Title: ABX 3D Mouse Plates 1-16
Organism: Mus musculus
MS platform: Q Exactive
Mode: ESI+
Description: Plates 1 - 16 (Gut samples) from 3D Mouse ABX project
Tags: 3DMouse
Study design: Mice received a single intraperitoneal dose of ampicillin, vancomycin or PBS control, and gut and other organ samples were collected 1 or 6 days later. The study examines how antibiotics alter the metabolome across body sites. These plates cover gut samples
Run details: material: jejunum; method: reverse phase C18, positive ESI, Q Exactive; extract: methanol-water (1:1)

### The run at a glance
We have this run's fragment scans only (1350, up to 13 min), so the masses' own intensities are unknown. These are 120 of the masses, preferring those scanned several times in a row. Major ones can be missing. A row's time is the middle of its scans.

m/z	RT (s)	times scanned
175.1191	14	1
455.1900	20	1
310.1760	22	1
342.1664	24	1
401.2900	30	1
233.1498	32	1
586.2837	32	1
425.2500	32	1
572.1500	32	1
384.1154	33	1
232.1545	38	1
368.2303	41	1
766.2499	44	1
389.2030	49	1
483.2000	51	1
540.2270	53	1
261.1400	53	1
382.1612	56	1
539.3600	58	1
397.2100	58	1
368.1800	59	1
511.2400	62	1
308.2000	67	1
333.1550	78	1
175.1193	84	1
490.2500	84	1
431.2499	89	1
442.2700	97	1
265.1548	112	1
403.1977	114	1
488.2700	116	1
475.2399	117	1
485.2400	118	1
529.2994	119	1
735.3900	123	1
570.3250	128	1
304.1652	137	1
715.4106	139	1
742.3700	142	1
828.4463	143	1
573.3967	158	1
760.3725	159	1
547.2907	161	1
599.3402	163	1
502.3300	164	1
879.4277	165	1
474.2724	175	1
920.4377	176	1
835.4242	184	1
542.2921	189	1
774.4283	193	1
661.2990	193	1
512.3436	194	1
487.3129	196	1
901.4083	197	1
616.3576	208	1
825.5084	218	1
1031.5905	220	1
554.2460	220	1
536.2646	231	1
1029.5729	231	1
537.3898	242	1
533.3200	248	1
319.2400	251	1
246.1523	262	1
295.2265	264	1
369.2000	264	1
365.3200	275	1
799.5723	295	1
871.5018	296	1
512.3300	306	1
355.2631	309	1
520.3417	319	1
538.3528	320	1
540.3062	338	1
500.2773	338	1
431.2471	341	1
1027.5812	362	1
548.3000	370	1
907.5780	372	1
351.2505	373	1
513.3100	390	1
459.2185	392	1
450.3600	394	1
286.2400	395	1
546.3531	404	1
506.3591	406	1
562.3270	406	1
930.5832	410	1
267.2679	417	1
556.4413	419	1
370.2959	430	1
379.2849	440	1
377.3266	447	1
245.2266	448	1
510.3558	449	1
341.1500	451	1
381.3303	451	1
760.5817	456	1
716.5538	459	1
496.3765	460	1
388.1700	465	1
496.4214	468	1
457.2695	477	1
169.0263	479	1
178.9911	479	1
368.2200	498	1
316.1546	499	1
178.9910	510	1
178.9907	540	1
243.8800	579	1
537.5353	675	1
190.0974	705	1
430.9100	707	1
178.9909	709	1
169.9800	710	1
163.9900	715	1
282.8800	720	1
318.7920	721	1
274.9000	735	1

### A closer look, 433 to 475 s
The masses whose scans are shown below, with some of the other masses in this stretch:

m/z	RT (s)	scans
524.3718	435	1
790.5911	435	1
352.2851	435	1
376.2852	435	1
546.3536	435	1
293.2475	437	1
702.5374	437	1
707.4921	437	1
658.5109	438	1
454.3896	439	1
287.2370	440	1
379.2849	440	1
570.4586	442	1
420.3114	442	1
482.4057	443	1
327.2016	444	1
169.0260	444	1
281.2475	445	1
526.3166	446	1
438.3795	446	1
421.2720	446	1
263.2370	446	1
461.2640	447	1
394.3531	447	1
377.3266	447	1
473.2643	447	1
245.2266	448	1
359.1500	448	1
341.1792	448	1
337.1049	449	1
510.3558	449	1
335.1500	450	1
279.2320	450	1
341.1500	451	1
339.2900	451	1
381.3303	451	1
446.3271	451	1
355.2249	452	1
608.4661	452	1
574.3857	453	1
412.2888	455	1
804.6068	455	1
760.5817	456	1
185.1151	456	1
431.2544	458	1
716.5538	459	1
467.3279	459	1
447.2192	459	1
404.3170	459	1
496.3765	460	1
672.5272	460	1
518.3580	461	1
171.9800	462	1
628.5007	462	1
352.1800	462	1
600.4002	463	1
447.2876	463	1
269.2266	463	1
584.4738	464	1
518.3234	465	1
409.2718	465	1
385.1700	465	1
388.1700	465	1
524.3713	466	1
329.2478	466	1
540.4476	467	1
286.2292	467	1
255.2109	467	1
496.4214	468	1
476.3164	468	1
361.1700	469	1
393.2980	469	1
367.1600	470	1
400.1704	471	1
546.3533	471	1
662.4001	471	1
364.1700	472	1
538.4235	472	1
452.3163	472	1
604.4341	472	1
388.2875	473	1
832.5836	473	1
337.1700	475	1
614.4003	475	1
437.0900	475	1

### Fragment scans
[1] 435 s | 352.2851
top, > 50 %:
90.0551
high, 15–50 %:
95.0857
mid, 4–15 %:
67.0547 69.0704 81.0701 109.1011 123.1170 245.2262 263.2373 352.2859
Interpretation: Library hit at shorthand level: FA 18:2 amide of alanine | C21H37NO3 | [M+H]+.
Assigned peaks: 67.0547 = C5H7+; 69.0704 = C5H9+; 81.0701 = C6H9+; 90.0551 = C3H8NO2+; 95.0857 = C7H11+; 109.1011 = C8H13+; 123.1170 = C9H15+; 245.2262 = C18H29+ (loss of C3H9NO3); 263.2373 = C18H31O+ (loss of C3H7NO2); 352.2859 = C21H38NO3+ precursor

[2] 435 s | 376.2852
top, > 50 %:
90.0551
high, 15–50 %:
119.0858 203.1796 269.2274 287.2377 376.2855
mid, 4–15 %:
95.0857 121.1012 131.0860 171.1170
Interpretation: Tentatively the lipid FA 20:4 amide of alanine (C23H37NO3, [M+H]+).
Assigned peaks: 90.0551 = C3H8NO2+; 95.0857 = C7H11+; 119.0858 = C9H11+; 121.1012 = C9H13+; 131.0860 = C10H11+; 171.1170 = C13H15+; 203.1796 = C15H23+ (loss of C8H15NO3); 269.2274 = C20H29+ (loss of C3H9NO3); 287.2377 = C20H31O+ (loss of C3H7NO2); 376.2855 = C23H38NO3+ precursor

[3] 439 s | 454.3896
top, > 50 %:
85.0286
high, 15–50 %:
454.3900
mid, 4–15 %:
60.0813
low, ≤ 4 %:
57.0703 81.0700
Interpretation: The ion is C27H52NO4+.
Assigned peaks: 60.0813 = C3H10N+; 85.0286 = C4H5O2+; 454.3900 = C27H52NO4+ precursor

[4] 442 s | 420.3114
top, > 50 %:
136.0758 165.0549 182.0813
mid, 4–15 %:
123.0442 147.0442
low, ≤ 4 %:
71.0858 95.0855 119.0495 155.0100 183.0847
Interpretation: Level 2: Tyr-C16:0 | C25H41NO4 | [M+H]+ | CCCCCCCCCCCCCCCC(=O)NC(Cc1ccc(O)cc1)C(=O)O Chain, branch and double-bond positions are not determined.
Assigned peaks: 71.0858 = C5H11+; 95.0855 = C7H11+; 119.0495 = C8H7O+; 123.0442 = C7H7O2+; 136.0758 = C8H10NO+; 147.0442 = C9H7O2+; 165.0549 = C9H9O3+; 182.0813 = C9H12NO3+

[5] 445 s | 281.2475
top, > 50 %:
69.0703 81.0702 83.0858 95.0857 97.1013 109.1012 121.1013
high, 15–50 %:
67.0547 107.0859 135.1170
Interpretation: The ion is C18H33O2+. Likely class: Fatty Acyls.
Assigned peaks: 67.0547 = C5H7+; 69.0703 = C5H9+; 81.0702 = C6H9+; 83.0858 = C6H11+ (loss of C12H22O2); 95.0857 = C7H11+ (loss of C11H22O2); 97.1013 = C7H13+ (loss of C11H20O2); 107.0859 = C8H11+ (loss of C10H22O2); 109.1012 = C8H13+ (loss of C10H20O2); 121.1013 = C9H13+ (loss of C9H20O2); 135.1170 = C10H15+ (loss of C8H18O2)

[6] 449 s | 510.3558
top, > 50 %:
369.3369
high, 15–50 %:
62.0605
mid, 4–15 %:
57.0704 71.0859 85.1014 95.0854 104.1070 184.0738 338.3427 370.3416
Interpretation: The ion is C25H53NO7P+.
Assigned peaks: 57.0704 = C4H9+; 62.0605 = C2H8NO+; 71.0859 = C5H11+; 85.1014 = C6H13+; 95.0854 = C7H11+; 104.1070 = C5H14NO+; 184.0738 = C5H15NO4P+; 338.3427 = C22H44NO+ (loss of C3H9O6P); 369.3369 = C23H45O3+ (loss of C2H8NO4P)

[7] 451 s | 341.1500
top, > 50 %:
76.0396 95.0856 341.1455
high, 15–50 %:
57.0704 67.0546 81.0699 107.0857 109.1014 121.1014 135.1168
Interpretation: Candidate ion formulas, none certain: C19H21N2O4+ 0.70. If right, neutral C19H20N2O4, [M+H]+. Assuming C19H21N2O4+: fragment formulas: 135.1168 C10H15+, 121.1014 C9H13+, 109.1014 C8H13+, 107.0857 C8H11+, 95.0856 C7H11+, 81.0699 C6H9+, 76.0396 C2H6NO2+, 67.0546 C5H7+, 57.0704 C4H9+.

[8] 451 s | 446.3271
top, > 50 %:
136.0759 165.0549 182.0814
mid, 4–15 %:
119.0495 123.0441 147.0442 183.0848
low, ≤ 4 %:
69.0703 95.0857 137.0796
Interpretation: The ion is C27H44NO4+.
Assigned peaks: 119.0495 = C8H7O+; 123.0441 = C7H7O2+; 136.0759 = C8H10NO+; 147.0442 = C9H7O2+; 165.0549 = C9H9O3+; 182.0814 = C9H12NO3+

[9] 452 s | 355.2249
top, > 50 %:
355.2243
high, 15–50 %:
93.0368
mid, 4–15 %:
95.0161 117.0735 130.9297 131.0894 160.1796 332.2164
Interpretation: Best ion formula, uncertain: C21H32NaO3+. This scan alone may not settle the call.

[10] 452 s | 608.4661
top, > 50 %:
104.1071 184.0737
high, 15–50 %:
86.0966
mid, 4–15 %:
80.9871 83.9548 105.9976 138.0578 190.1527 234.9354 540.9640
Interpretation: Fragments are those of a lysophosphatidylcholine. Mass fits LPC 24:0, C32H66NO7P, as [M+H]+. The spectrum gives chain length, not branching or attachment site.
Assigned peaks: 86.0966 = C5H12N+; 104.1071 = C5H14NO+; 184.0737 = C5H15NO4P+

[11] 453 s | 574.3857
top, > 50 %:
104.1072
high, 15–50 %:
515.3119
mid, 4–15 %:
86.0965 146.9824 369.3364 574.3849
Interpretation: C28H58NNaO7P+; most likely C28H58NO7P as [M+Na]+. No structure assigned.
Assigned peaks: 86.0965 = C5H12N+; 104.1072 = C5H14NO+; 146.9824 = C2H5NaO4P+; 369.3364 = C23H45O3+; 515.3119 = C25H49NaO7P+ (loss of C3H9N); 574.3849 = C28H58NNaO7P+ precursor

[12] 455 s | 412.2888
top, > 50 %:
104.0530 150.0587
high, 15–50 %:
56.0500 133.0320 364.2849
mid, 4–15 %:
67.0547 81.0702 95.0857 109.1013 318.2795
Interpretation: C23H41NO3S, seen as [M+H]+: FA 18:2 amide of methionine.
Assigned peaks: 56.0500 = C3H6N+; 67.0547 = C5H7+; 81.0702 = C6H9+; 95.0857 = C7H11+; 104.0530 = C4H10NS+; 109.1013 = C8H13+; 133.0320 = C5H9O2S+; 150.0587 = C5H12NO2S+; 318.2795 = C21H36NO+ (loss of C2H6O2S); 364.2849 = C22H38NO3+ (loss of CH4S)

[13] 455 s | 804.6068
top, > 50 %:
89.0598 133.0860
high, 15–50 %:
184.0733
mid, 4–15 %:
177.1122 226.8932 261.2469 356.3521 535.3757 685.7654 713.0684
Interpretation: Small ions: 133.0860 C6H13O3+, 89.0598 C4H9O2+. Often a marker: 133.0860 (polyethylene glycol unit), 89.0598 (polyethylene glycol unit); isomers are possible.

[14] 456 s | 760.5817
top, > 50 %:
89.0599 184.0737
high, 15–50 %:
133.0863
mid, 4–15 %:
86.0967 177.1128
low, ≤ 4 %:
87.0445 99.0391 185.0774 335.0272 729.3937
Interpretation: Fragments are those of a phosphatidylcholine. Mass fits PC 34:1, C42H82NO8P, as [M+H]+.
Assigned peaks: 86.0967 = C5H12N+; 184.0737 = C5H15NO4P+

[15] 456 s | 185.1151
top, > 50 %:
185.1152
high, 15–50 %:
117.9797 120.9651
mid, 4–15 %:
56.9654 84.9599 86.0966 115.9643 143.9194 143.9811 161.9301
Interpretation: Reads as inorganic or metal-containing ion.

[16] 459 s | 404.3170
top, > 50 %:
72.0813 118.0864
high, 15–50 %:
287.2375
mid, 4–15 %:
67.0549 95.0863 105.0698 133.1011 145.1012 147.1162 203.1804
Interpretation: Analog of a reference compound (CCCCCCCCCCCCCC(=O)NC(CCC)C(=O)O); mass difference +76.0313, +C6H4. Ion C25H42NO3+, neutral C25H41NO3. The scaffold is a hypothesis.
Assigned peaks: 67.0549 = C5H7+; 72.0813 = C4H10N+; 95.0863 = C7H11+; 118.0864 = C5H12NO2+; 133.1011 = C10H13+; 145.1012 = C11H13+; 147.1162 = C11H15+; 287.2375 = C20H31O+ (loss of C5H11NO2)

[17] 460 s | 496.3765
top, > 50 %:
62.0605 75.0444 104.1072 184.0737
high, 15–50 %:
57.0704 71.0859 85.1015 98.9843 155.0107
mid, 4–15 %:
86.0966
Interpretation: The ion is C25H55NO6P+.
Assigned peaks: 57.0704 = C4H9+; 62.0605 = C2H8NO+; 71.0859 = C5H11+; 75.0444 = C3H7O2+; 85.1015 = C6H13+; 86.0966 = C5H12N+; 98.9843 = H4O4P+; 104.1072 = C5H14NO+; 155.0107 = C3H8O5P+; 184.0737 = C5H15NO4P+

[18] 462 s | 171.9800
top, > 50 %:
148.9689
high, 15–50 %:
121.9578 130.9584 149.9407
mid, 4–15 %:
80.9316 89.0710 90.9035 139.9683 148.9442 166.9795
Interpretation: Reads as inorganic or metal-containing ion.

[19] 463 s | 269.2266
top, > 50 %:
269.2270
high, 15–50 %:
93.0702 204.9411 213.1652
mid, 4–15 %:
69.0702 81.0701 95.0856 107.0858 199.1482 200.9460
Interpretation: Best ion formula, uncertain: C20H29+.
Assigned peaks: 69.0702 = C5H9+; 81.0701 = C6H9+ (loss of C14H20); 93.0702 = C7H9+ (loss of C13H20); 95.0856 = C7H11+ (loss of C13H18); 107.0858 = C8H11+ (loss of C12H18); 199.1482 = C15H19+ (loss of C5H10); 269.2270 = C20H29+ precursor

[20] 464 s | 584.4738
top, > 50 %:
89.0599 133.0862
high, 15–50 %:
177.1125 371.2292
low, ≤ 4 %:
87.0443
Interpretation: [M+NH4]+ of C30H62O9; a weak lead is CCCCCCCCCCCCCCOCCOCCOCCOCCOCCOCCOCCOCCO or something close to it.
Assigned peaks: 89.0599 = C4H9O2+; 133.0862 = C6H13O3+; 177.1125 = C8H17O4+; 371.2292 = C16H35O9+

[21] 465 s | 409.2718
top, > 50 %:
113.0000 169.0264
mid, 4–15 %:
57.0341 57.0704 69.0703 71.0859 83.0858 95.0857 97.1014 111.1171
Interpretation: C20H42O6P+; most likely C20H41O6P as [M+H]+. No structure assigned.
Assigned peaks: 57.0341 = C3H5O+; 57.0704 = C4H9+; 69.0703 = C5H9+; 71.0859 = C5H11+; 83.0858 = C6H11+; 95.0857 = C7H11+; 97.1014 = C7H13+; 111.1171 = C8H15+; 113.0000 = CH6O4P+; 169.0264 = C4H10O5P+
Chance of each structure for C20H41O6P [M+H]+: CCCCCCCCCCCCCCCC1OCC(COP(=O)(O)OC)O1 (in silico): 19%; other: 81%

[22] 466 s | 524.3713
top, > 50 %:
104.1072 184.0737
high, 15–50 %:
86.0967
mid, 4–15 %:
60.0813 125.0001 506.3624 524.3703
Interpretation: Level 3: LPC 18:0 | C26H54NO7P | [M+H]+.
Assigned peaks: 60.0813 = C3H10N+; 86.0967 = C5H12N+; 104.1072 = C5H14NO+; 125.0001 = C2H6O4P+; 184.0737 = C5H15NO4P+; 506.3624 = C26H53NO6P+ (loss of H2O); 524.3703 = C26H55NO7P+ precursor

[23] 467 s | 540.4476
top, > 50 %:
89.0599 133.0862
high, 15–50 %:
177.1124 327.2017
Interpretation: [M+NH4]+ of C28H58O8; a weak lead is CCCCCCCCCCCCCCOCCOCCOCCOCCOCCOCCOCCO or something close to it. Likely class: Organooxygen compounds.
Assigned peaks: 327.2017 = C14H31O8+

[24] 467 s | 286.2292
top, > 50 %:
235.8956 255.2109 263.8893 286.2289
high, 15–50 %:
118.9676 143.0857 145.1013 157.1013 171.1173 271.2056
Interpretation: Best ion formula, uncertain: C18H28N3+.
Assigned peaks: 143.0857 = C11H11+ (loss of C7H17N3); 145.1013 = C11H13+ (loss of C7H15N3); 157.1013 = C12H13+ (loss of C6H15N3); 171.1173 = C13H15+ (loss of C5H13N3); 271.2056 = C17H25N3+•; 286.2289 = C18H28N3+ precursor

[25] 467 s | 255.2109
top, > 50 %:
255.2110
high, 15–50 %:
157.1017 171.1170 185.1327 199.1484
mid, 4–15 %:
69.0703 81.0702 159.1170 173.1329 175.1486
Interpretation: The ion is C19H27+.
Assigned peaks: 69.0703 = C5H9+ (loss of C14H18); 81.0702 = C6H9+ (loss of C13H18); 157.1017 = C12H13+ (loss of C7H14); 159.1170 = C12H15+ (loss of C7H12); 171.1170 = C13H15+ (loss of C6H12); 173.1329 = C13H17+ (loss of C6H10); 175.1486 = C13H19+ (loss of C6H8); 185.1327 = C14H17+ (loss of C5H10); 199.1484 = C15H19+ (loss of C4H8); 255.2110 = C19H27+ precursor

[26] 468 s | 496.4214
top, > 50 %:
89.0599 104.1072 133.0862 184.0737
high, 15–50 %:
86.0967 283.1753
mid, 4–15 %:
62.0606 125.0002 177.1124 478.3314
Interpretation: Small ions: 133.0862 C6H13O3+, 104.1072 C5H14NO+, 89.0599 C4H9O2+, 86.0967 C5H12N+, 62.0606 C2H8NO+. Often a marker: 133.0862 (polyethylene glycol unit), 104.1072 (choline), 89.0599 (polyethylene glycol unit); isomers are possible.

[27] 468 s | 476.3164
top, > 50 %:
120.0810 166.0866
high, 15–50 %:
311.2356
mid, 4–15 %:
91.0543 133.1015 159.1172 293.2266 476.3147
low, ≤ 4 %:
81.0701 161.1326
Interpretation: Probably FA 22:6 amide of phenylalanine, C31H41NO3, as [M+H]+.
Assigned peaks: 91.0543 = C7H7+; 120.0810 = C8H10N+; 133.1015 = C10H13+; 159.1172 = C12H15+; 166.0866 = C9H12NO2+; 293.2266 = C22H29+ (loss of C9H13NO3); 476.3147 = C31H42NO3+ precursor

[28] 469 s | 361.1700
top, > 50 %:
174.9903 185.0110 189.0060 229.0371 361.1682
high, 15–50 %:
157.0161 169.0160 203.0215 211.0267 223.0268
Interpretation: Likely nickel adduct ion: NiC17H35O2S+.

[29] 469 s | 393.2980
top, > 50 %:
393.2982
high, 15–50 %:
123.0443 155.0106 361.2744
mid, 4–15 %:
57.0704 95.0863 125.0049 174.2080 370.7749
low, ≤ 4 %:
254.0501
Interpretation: Small ions: 123.0443 C7H7O2+, 95.0863 C7H11+, 57.0704 C4H9+.

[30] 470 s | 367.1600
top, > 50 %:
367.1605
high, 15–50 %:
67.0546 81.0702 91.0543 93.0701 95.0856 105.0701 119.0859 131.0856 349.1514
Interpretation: Formula only (level 4): C15H26O10, [M+H]+.
Assigned peaks: 67.0546 = C5H7+; 81.0702 = C6H9+; 91.0543 = C7H7+; 93.0701 = C7H9+; 95.0856 = C7H11+; 105.0701 = C8H9+; 119.0859 = C9H11+; 131.0856 = C10H11+; 349.1514 = C15H25O9+ (loss of H2O); 367.1605 = C15H27O10+ precursor

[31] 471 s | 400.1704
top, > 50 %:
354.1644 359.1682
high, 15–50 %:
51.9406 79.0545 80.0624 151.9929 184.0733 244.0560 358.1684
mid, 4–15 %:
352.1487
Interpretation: Candidate ion formulas, none certain: C21H26N3O3S+ 0.19. Neutral losses: CH2O2 to 354.1644. Small ions: 79.0545 C6H7+.

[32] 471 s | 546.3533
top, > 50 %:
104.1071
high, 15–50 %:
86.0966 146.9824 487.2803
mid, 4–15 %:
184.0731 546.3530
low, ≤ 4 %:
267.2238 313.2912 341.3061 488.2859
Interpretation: Elutes with scan 22, and the two masses fit one molecule, C26H54NO7P, as [M+H]+ there and [M+Na]+ here. The ion is then C26H54NNaO7P+.
Assigned peaks: 86.0966 = C5H12N+; 104.1071 = C5H14NO+; 146.9824 = C2H5NaO4P+; 487.2803 = C23H45NaO7P+ (loss of C3H9N); 546.3530 = C26H54NNaO7P+ precursor

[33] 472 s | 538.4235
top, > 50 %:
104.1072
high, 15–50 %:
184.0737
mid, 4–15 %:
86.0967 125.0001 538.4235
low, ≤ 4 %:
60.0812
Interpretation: C28H61NO6P+; most likely C28H60NO6P as [M+H]+. No structure assigned.
Assigned peaks: 86.0967 = C5H12N+; 104.1072 = C5H14NO+; 125.0001 = C2H6O4P+; 184.0737 = C5H15NO4P+; 538.4235 = C28H61NO6P+ precursor

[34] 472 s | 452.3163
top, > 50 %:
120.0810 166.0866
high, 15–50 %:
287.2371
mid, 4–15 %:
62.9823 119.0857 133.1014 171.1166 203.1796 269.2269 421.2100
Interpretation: C29H42NO3+; most likely C29H41NO3 as [M+H]+. No structure assigned.
Assigned peaks: 119.0857 = C9H11+; 120.0810 = C8H10N+; 133.1014 = C10H13+; 166.0866 = C9H12NO2+; 171.1166 = C13H15+; 203.1796 = C15H23+; 269.2269 = C20H29+ (loss of C9H13NO3); 287.2371 = C20H31O+ (loss of C9H11NO2)

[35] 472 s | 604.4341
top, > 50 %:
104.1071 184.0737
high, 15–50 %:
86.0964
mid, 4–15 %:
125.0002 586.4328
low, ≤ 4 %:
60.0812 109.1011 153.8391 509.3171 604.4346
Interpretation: Fragments are those of a lysophosphatidylcholine. Mass fits LPC 24:2, C32H62NO7P, as [M+H]+.
Assigned peaks: 86.0964 = C5H12N+; 104.1071 = C5H14NO+; 125.0002 = C2H6O4P+; 184.0737 = C5H15NO4P+; 604.4346 = C32H63NO7P+ precursor

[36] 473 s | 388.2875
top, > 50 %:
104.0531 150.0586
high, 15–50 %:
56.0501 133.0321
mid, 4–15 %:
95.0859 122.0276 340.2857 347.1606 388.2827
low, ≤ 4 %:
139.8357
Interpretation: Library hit: Met-C16:0; C21H41NO3S; [M+H]+; CCCCCCCCCCCCCCCC(=O)NC(CCSC)C(=O)O. Chain isomers are possible.
Assigned peaks: 56.0501 = C3H6N+; 95.0859 = C7H11+; 104.0531 = C4H10NS+; 133.0321 = C5H9O2S+; 150.0586 = C5H12NO2S+; 340.2857 = C20H38NO3+ (loss of CH4S)

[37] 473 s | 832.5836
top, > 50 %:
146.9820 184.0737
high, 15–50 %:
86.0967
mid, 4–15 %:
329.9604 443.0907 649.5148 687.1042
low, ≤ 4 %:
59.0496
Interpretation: The ion is C46H84NNaO8P+. Another ion of the same compound would help confirm this.
Assigned peaks: 86.0967 = C5H12N+; 146.9820 = C2H5NaO4P+

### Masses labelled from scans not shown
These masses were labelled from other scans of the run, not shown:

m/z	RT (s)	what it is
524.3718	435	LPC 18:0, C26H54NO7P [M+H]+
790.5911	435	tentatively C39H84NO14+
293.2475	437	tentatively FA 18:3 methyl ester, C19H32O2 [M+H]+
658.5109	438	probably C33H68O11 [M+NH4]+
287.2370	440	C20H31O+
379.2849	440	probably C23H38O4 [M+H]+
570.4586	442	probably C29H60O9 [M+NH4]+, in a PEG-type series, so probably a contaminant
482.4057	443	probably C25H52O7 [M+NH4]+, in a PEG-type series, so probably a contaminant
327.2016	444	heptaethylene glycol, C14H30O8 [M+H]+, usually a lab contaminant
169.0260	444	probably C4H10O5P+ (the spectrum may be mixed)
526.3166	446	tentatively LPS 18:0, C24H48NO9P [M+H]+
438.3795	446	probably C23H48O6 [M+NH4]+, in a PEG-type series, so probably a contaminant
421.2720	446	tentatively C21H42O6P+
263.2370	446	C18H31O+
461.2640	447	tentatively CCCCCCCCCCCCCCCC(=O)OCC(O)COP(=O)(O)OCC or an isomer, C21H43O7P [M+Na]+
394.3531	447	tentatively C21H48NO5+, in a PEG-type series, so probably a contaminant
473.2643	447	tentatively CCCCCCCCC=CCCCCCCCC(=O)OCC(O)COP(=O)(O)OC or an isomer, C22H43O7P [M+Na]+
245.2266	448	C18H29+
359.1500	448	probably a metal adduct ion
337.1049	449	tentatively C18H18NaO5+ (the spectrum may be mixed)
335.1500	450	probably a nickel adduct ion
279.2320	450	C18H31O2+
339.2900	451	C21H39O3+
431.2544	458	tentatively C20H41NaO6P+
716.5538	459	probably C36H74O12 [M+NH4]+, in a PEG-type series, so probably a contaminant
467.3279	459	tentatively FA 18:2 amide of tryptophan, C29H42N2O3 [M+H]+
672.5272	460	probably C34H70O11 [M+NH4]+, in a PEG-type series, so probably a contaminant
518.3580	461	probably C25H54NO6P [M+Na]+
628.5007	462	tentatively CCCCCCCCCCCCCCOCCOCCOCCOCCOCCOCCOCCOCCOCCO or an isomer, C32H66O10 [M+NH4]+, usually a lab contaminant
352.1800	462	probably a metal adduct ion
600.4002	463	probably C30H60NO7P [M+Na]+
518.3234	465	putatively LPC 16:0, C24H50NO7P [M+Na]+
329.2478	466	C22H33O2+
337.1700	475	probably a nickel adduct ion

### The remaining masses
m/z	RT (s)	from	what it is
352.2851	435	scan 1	putatively FA 18:2 amide of alanine, C21H37NO3 [M+H]+
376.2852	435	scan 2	tentatively FA 20:4 amide of alanine, C23H37NO3 [M+H]+
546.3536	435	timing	probably [M+Na]+ of the molecule that gives 524.3718 (LPC 18:0)
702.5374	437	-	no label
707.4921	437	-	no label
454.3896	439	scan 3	C27H52NO4+
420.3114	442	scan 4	putatively Tyr-C16:0 or an isomer, C25H41NO4 [M+H]+
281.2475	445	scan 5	C18H33O2+
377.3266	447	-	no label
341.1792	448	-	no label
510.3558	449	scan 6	C25H53NO7P+
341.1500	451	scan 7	no label
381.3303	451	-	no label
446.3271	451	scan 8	C27H44NO4+
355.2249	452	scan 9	tentatively C21H32NaO3+
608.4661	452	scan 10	LPC 24:0, C32H66NO7P [M+H]+
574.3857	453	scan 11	probably C28H58NO7P [M+Na]+
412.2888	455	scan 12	putatively FA 18:2 amide of methionine, C23H41NO3S [M+H]+
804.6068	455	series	likely an ethoxylated polymer, one of a series with steps of C2H4O
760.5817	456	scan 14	PC 34:1, C42H82NO8P [M+H]+, though it lies in a PEG-type series
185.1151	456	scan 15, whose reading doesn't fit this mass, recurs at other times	no label (perhaps background, or a peak's tail)
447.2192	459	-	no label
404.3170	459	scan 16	C25H42NO3+
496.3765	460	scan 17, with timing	probably [M+H]+ of the molecule that gives 518.3580 (C25H54NO6P)
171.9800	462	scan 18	probably an inorganic or metal-containing ion
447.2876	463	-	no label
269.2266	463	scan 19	tentatively C20H29+
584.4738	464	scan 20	tentatively CCCCCCCCCCCCCCOCCOCCOCCOCCOCCOCCOCCOCCO or an isomer, C30H62O9 [M+NH4]+, usually a lab contaminant
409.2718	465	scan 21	probably C20H41O6P [M+H]+
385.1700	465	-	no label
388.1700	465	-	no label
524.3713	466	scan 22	LPC 18:0, C26H54NO7P [M+H]+
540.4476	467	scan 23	tentatively CCCCCCCCCCCCCCOCCOCCOCCOCCOCCOCCOCCO or an isomer, C28H58O8 [M+NH4]+, usually a lab contaminant
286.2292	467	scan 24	tentatively C18H28N3+
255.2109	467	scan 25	C19H27+
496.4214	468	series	likely an ethoxylated polymer, one of a series with steps of C2H4O
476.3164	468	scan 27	likely FA 22:6 amide of phenylalanine, C31H41NO3 [M+H]+
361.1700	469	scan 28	probably a nickel adduct ion
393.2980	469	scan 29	no label
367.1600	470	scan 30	probably C15H26O10 [M+H]+
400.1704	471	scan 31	no label
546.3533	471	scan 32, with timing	probably [M+Na]+ of the molecule that gives 524.3713 (LPC 18:0)
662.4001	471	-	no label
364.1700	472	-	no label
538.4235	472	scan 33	probably C28H60NO6P [M+H]+
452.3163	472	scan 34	probably C29H41NO3 [M+H]+
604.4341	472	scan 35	LPC 24:2, C32H62NO7P [M+H]+
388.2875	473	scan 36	putatively Met-C16:0 or an isomer, C21H41NO3S [M+H]+
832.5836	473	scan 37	probably C46H84NNaO8P+
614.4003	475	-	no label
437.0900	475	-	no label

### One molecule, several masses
- At 435 s, 2 masses probably come from one molecule, LPC 18:0 (C26H54NO7P): 524.3718 [M+H]+ and 546.3536 [M+Na]+.
- At 461 s, 2 masses probably come from one molecule, C25H54NO6P: 518.3580 [M+Na]+ and 496.3765 [M+H]+.
- At 466 s, 2 masses probably come from one molecule, LPC 18:0 (C26H54NO7P): 524.3713 [M+H]+ and 546.3533 [M+Na]+.